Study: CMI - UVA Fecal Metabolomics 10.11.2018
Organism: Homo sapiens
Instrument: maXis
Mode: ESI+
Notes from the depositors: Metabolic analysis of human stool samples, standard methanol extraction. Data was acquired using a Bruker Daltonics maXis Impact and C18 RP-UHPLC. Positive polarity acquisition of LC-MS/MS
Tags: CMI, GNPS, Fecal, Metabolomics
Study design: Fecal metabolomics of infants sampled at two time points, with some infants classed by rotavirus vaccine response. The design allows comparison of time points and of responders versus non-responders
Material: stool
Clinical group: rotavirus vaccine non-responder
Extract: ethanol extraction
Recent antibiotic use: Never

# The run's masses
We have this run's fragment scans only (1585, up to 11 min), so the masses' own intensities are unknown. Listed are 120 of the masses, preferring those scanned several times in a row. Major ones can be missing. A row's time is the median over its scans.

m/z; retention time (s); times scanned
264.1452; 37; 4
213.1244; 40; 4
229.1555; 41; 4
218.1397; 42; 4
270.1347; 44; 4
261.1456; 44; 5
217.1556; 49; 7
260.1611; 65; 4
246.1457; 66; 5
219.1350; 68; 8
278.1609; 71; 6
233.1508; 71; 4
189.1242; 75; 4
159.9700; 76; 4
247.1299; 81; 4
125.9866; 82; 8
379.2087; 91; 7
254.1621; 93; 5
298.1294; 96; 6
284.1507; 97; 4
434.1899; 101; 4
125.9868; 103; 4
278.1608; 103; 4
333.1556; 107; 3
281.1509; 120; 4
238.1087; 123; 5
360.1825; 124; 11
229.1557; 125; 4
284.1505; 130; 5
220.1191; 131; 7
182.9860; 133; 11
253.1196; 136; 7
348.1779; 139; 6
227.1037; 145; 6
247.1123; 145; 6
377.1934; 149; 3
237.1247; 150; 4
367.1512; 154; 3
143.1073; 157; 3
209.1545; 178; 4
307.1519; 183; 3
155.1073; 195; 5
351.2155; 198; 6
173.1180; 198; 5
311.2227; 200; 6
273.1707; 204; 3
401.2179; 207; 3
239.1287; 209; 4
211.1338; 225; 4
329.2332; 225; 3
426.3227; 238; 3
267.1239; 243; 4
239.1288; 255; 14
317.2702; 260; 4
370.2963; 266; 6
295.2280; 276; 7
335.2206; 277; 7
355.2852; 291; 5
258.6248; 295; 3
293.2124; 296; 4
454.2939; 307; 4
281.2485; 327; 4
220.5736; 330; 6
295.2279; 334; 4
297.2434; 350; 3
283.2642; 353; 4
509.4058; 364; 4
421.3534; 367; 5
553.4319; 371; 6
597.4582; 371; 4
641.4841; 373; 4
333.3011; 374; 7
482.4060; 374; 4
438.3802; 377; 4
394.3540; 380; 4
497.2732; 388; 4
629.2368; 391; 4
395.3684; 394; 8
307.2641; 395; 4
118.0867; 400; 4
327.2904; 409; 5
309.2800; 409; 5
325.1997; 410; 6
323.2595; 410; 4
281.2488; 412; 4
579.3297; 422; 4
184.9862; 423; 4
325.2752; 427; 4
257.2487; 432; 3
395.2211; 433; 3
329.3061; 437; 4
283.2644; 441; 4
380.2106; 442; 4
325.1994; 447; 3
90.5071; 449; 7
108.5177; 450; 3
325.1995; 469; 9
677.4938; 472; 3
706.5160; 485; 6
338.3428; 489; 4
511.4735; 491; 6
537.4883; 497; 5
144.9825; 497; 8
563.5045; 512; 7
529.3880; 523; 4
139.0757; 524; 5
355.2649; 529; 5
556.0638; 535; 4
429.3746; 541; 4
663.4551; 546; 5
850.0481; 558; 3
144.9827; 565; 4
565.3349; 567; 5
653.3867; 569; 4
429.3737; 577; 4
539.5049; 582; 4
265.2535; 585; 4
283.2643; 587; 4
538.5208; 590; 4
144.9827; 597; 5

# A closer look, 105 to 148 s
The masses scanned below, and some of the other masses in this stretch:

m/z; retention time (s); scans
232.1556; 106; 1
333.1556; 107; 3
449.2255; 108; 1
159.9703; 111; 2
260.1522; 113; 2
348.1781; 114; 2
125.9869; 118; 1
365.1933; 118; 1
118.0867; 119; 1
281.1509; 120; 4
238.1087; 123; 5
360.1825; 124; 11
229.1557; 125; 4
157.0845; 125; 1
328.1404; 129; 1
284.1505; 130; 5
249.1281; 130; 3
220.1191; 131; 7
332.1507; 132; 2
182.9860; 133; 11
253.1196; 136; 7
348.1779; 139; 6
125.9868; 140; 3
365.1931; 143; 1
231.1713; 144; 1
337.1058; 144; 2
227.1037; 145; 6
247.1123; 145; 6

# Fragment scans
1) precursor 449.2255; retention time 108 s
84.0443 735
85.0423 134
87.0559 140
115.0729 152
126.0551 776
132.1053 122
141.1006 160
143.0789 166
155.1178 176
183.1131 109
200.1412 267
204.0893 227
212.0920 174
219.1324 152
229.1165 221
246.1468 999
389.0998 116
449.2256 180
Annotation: Likely formula C18H32N4O9 ([M+H]+, ion C18H33N4O9+). (p = 0.76).
Peak formulas, by exact mass:
449.2256 C18H33N4O9+ (precursor)
212.0920 C10H14NO4+
204.0893 C11H12N2O2+•
183.1131 C9H15N2O2+
155.1178 C8H15N2O+
126.0551 C6H8NO2+
87.0559 C3H7N2O+
84.0443 C4H6NO+
Possible structures for C18H32N4O9 [M+H]+ (probability):
CC(=O)NC1C(NC(=O)CC(N)C(=O)NC(CC(C)C)C(=O)O)OC(CO)C(O)C1O (in silico), p=0.08
CCC(C)C(NC(=O)C(N)CC(=O)NC1OC(CO)C(O)C(O)C1NC(C)=O)C(=O)O (in silico), p=0.07
not listed, p=0.85

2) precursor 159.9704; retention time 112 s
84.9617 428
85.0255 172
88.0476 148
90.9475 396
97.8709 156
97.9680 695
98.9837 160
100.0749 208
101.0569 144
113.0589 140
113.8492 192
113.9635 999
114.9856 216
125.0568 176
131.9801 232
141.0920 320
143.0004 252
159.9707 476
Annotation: Ion formula probably C4H2NO4S+. A better scan would help confirm this. Much of the strong signal is not assigned to this ion.

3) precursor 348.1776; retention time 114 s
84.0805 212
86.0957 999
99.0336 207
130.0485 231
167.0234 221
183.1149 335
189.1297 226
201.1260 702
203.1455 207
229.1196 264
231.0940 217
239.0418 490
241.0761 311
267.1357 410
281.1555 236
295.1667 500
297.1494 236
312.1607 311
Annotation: Low-mass fragments fit 84.0805 C5H10N+. Possible markers: 84.0805 (lysine or pipecolate immonium).

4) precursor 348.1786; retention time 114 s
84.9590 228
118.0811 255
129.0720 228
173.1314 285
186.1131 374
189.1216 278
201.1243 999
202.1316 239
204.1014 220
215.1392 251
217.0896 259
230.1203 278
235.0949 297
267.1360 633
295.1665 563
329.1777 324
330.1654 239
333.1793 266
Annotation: No confident match or formula.

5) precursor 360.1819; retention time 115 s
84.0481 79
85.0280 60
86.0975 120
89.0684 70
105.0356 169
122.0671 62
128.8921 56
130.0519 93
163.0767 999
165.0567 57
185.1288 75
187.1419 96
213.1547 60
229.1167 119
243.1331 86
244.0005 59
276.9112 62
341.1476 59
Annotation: Ion formula probably C20H26NO5+. (p = 0.87).
Peak formulas, by exact mass:
163.0767 C10H11O2+
86.0975 C5H12N+
85.0280 C4H5O2+
Possible structures for C20H22O5 [M+NH4]+ (probability):
Di(propylene glycol) dibenzoate, CC(COCC(C)OC(=O)c1ccccc1)OC(=O)c1ccccc1, p=0.20
not listed, p=0.80

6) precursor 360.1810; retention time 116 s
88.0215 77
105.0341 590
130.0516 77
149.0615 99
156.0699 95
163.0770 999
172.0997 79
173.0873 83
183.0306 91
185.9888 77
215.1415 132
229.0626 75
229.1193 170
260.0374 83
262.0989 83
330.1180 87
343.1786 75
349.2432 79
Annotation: Ion formula probably C20H26NO5+. Much of the strong signal is not assigned to this ion.

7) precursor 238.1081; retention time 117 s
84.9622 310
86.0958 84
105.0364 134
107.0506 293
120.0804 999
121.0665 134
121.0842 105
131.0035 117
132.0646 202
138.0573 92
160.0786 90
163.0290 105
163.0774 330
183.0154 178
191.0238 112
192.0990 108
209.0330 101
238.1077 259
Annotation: Ion formula probably C12H16NO4+.

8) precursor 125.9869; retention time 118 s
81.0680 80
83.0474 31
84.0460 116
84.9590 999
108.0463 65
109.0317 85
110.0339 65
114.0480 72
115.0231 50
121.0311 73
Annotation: Probably not a sample metabolite as such: calcium adduct ion, CaC3H4NO2+. (p = 0.65)

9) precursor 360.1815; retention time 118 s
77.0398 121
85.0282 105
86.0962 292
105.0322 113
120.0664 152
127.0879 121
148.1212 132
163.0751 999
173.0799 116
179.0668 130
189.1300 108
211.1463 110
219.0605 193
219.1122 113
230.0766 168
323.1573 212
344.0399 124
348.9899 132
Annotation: Ion formula probably C20H26NO5+.

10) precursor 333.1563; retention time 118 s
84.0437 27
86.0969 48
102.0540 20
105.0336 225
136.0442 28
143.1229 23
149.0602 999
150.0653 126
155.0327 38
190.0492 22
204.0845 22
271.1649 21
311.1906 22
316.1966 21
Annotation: Ranked ion formulas (unconfirmed): C16H21N4O4+ 0.19.

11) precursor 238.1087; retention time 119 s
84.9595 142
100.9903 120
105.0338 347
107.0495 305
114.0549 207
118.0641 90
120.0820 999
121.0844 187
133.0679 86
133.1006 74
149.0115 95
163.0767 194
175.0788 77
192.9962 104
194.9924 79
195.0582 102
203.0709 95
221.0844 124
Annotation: Likely formula C12H15NO4 ([M+H]+, ion C12H16NO4+). (p = 0.79).
Peak formulas, by exact mass:
203.0709 C12H11O3+ (H2O + NH3 lost)
163.0767 C10H11O2+ (C2H5NO2 lost)
133.1006 C10H13+
120.0820 C8H10N+
114.0549 C5H8NO2+
107.0495 C7H7O+
105.0338 C7H5O+

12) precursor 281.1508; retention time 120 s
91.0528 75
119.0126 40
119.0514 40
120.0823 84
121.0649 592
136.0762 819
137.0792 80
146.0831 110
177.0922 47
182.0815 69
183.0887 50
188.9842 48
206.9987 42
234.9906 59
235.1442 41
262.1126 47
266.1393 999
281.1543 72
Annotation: The ion is C14H21N2O4+. (p = 1.00). Class: Carboxylic acids and derivatives.
Peak formulas, by exact mass:
235.1442 C13H19N2O2+ (CH2O2 lost)
182.0815 C9H12NO3+ (C5H9NO lost)
177.0922 C11H13O2+
136.0762 C8H10NO+
121.0649 C8H9O+

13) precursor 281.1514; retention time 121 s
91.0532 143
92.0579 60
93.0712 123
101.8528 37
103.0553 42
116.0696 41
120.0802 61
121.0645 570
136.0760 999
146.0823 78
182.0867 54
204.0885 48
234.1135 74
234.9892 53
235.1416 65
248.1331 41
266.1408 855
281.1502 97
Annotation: Likely formula C14H20N2O4 ([M+H]+, ion C14H21N2O4+). A better scan would help confirm this. (p = 0.75).
Peak formulas, by exact mass:
281.1502 C14H21N2O4+ (precursor)
234.1135 C13H16NO3+ (CH5NO lost)
146.0823 C6H12NO3+
136.0760 C8H10NO+
121.0645 C8H9O+
120.0802 C8H10N+
103.0553 C8H7+

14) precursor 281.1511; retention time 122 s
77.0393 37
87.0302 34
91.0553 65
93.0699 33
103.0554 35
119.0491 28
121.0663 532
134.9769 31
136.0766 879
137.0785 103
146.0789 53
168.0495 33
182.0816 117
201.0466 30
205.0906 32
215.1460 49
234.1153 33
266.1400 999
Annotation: Likely formula C14H20N2O4 ([M+H]+, ion C14H21N2O4+).

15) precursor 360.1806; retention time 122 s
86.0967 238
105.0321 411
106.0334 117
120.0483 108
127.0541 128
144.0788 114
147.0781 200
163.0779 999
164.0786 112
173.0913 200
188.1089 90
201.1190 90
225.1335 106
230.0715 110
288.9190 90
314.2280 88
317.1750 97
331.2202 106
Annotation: The ion is C20H26NO5+. A better scan would help confirm this. Much of the strong signal is not assigned to this ion.

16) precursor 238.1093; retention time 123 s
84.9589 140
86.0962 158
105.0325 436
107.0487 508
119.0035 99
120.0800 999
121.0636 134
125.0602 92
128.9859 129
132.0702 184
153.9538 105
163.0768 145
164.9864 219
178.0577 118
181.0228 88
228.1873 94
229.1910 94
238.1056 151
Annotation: Ion formula probably C12H16NO4+. A better scan would help confirm this.

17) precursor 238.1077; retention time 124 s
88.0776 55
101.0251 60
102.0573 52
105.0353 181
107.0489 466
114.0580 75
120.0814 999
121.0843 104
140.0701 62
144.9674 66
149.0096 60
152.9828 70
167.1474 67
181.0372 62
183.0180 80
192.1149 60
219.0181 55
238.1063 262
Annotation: Likely formula C12H15NO4 ([M+H]+, ion C12H16NO4+). (p = 0.79).
Peak formulas, by exact mass:
238.1063 C12H16NO4+ (precursor)
140.0701 C7H10NO2+ (C5H6O2 lost)
120.0814 C8H10N+
107.0489 C7H7O+

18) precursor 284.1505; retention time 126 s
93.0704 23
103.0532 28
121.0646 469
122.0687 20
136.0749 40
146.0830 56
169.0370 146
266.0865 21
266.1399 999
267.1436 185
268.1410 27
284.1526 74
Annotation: Likely formula C14H21NO5 ([M+H]+, ion C14H22NO5+). (p = 0.90).
Peak formulas, by exact mass:
284.1526 C14H22NO5+ (precursor)
266.1399 C14H20NO4+ (H2O lost)
169.0370 C7H7NO4+•
121.0646 C8H9O+

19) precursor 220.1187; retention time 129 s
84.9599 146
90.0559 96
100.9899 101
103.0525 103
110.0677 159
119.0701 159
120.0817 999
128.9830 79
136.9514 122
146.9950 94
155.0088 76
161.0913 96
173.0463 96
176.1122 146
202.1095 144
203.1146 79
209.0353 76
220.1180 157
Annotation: The ion is C9H18NO5+. (p = 0.98).
Peak formulas, by exact mass:
220.1180 C9H18NO5+ (precursor)
120.0817 C8H10N+
119.0701 C5H11O3+
90.0559 C3H8NO2+
Possible structures for C9H17NO5 [M+H]+ (probability):
pantothenic acid, CC(C)(CO)C(O)C(=O)NCCC(=O)O, p=0.10
not listed, p=0.90

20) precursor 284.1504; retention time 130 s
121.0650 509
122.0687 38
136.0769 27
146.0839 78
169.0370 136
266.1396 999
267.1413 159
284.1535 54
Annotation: Likely formula C14H21NO5 ([M+H]+, ion C14H22NO5+). (p = 0.90).
Peak formulas, by exact mass:
266.1396 C14H20NO4+ (H2O lost)
169.0370 C7H7NO4+•
121.0650 C8H9O+

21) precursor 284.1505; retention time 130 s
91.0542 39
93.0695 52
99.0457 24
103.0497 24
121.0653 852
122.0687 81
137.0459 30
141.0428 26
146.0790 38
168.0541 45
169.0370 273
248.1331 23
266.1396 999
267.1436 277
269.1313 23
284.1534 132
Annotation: Likely formula C14H21NO5 ([M+H]+, ion C14H22NO5+). (p = 0.88).
Peak formulas, by exact mass:
266.1396 C14H20NO4+ (H2O lost)
169.0370 C7H7NO4+•
121.0653 C8H9O+
93.0695 C7H9+

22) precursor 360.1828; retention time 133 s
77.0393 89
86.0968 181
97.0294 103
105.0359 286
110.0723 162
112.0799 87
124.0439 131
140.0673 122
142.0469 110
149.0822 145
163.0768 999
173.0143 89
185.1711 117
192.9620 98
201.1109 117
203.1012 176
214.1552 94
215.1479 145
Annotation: The ion is C20H26NO5+. A better scan would help confirm this. (p = 0.92).
Peak formulas, by exact mass:
163.0768 C10H11O2+
149.0822 C6H13O4+
97.0294 C5H5O2+
86.0968 C5H12N+
77.0393 C6H5+
Possible structures for C20H22O5 [M+NH4]+ (probability):
Di(propylene glycol) dibenzoate, CC(COCC(C)OC(=O)c1ccccc1)OC(=O)c1ccccc1, p=0.12
2-(2-benzoyloxypropoxy)propyl benzoate, CC(COC(=O)c1ccccc1)OCC(C)OC(=O)c1ccccc1, p=0.03
not listed, p=0.85

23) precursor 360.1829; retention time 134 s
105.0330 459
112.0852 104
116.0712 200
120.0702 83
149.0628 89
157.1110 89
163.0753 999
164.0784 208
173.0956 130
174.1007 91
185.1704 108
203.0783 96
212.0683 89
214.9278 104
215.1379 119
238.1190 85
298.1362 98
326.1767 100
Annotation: The ion is C20H26NO5+. A better scan would help confirm this. (p = 0.95).
Peak formulas, by exact mass:
173.0956 C12H13O+
163.0753 C10H11O2+
116.0712 C5H10NO2+
105.0330 C7H5O+

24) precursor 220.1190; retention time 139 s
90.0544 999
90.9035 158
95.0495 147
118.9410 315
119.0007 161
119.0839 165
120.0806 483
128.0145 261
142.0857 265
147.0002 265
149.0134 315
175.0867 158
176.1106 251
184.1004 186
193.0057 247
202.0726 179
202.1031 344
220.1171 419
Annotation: [M+H]+ of C9H17NO5; best candidate, uncertain: pantothenic acid, CC(C)(CO)C(O)C(=O)NCCC(=O)O. Much of the strong signal is not assigned to this ion.

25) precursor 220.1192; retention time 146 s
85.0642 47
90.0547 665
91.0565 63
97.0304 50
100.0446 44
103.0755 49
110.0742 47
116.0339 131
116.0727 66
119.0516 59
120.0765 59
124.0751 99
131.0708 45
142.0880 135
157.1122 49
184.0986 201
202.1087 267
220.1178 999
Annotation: [M+H]+ of C9H17NO5; best candidate, uncertain: pantothenic acid, CC(C)(CO)C(O)C(=O)NCCC(=O)O. (p = 0.58).
Peak formulas, by exact mass:
220.1178 C9H18NO5+ (precursor)
202.1087 C9H16NO4+ (H2O lost)
131.0708 C6H11O3+ (C3H7NO2 lost)
124.0751 C7H10NO+
116.0339 C4H6NO3+
103.0755 C5H11O2+
90.0547 C3H8NO2+
85.0642 C5H9O+
Possible structures for C9H17NO5 [M+H]+ (probability):
pantothenic acid, CC(C)(CO)C(O)C(=O)NCCC(=O)O, p=0.58
not listed, p=0.42

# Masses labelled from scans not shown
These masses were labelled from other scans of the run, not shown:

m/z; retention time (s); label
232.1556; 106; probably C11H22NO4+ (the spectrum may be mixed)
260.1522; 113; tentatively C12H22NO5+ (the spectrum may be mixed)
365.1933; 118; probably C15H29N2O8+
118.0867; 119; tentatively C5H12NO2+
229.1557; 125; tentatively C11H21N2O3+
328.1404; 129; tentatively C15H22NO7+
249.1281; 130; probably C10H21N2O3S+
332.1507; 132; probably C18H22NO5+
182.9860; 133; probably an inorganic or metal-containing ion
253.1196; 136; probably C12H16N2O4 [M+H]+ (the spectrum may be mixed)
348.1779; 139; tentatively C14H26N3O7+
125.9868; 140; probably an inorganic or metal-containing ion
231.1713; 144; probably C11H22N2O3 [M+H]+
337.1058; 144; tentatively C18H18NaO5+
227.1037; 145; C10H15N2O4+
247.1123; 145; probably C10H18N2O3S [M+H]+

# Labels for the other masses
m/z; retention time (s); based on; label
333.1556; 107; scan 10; unknown
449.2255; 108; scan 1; probably C18H32N4O9 [M+H]+
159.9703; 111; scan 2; tentatively C4H2NO4S+ (the spectrum may be mixed)
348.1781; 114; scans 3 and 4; unknown
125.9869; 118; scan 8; probably a calcium adduct ion
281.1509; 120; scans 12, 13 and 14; probably C14H20N2O4 [M+H]+
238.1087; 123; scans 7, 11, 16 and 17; probably C12H15NO4 [M+H]+
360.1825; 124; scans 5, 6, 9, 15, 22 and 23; tentatively C20H26NO5+
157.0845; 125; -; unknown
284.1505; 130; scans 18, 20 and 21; probably C14H21NO5 [M+H]+
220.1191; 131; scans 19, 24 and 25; tentatively pantothenic acid, C9H17NO5 [M+H]+ (the spectrum may be mixed)
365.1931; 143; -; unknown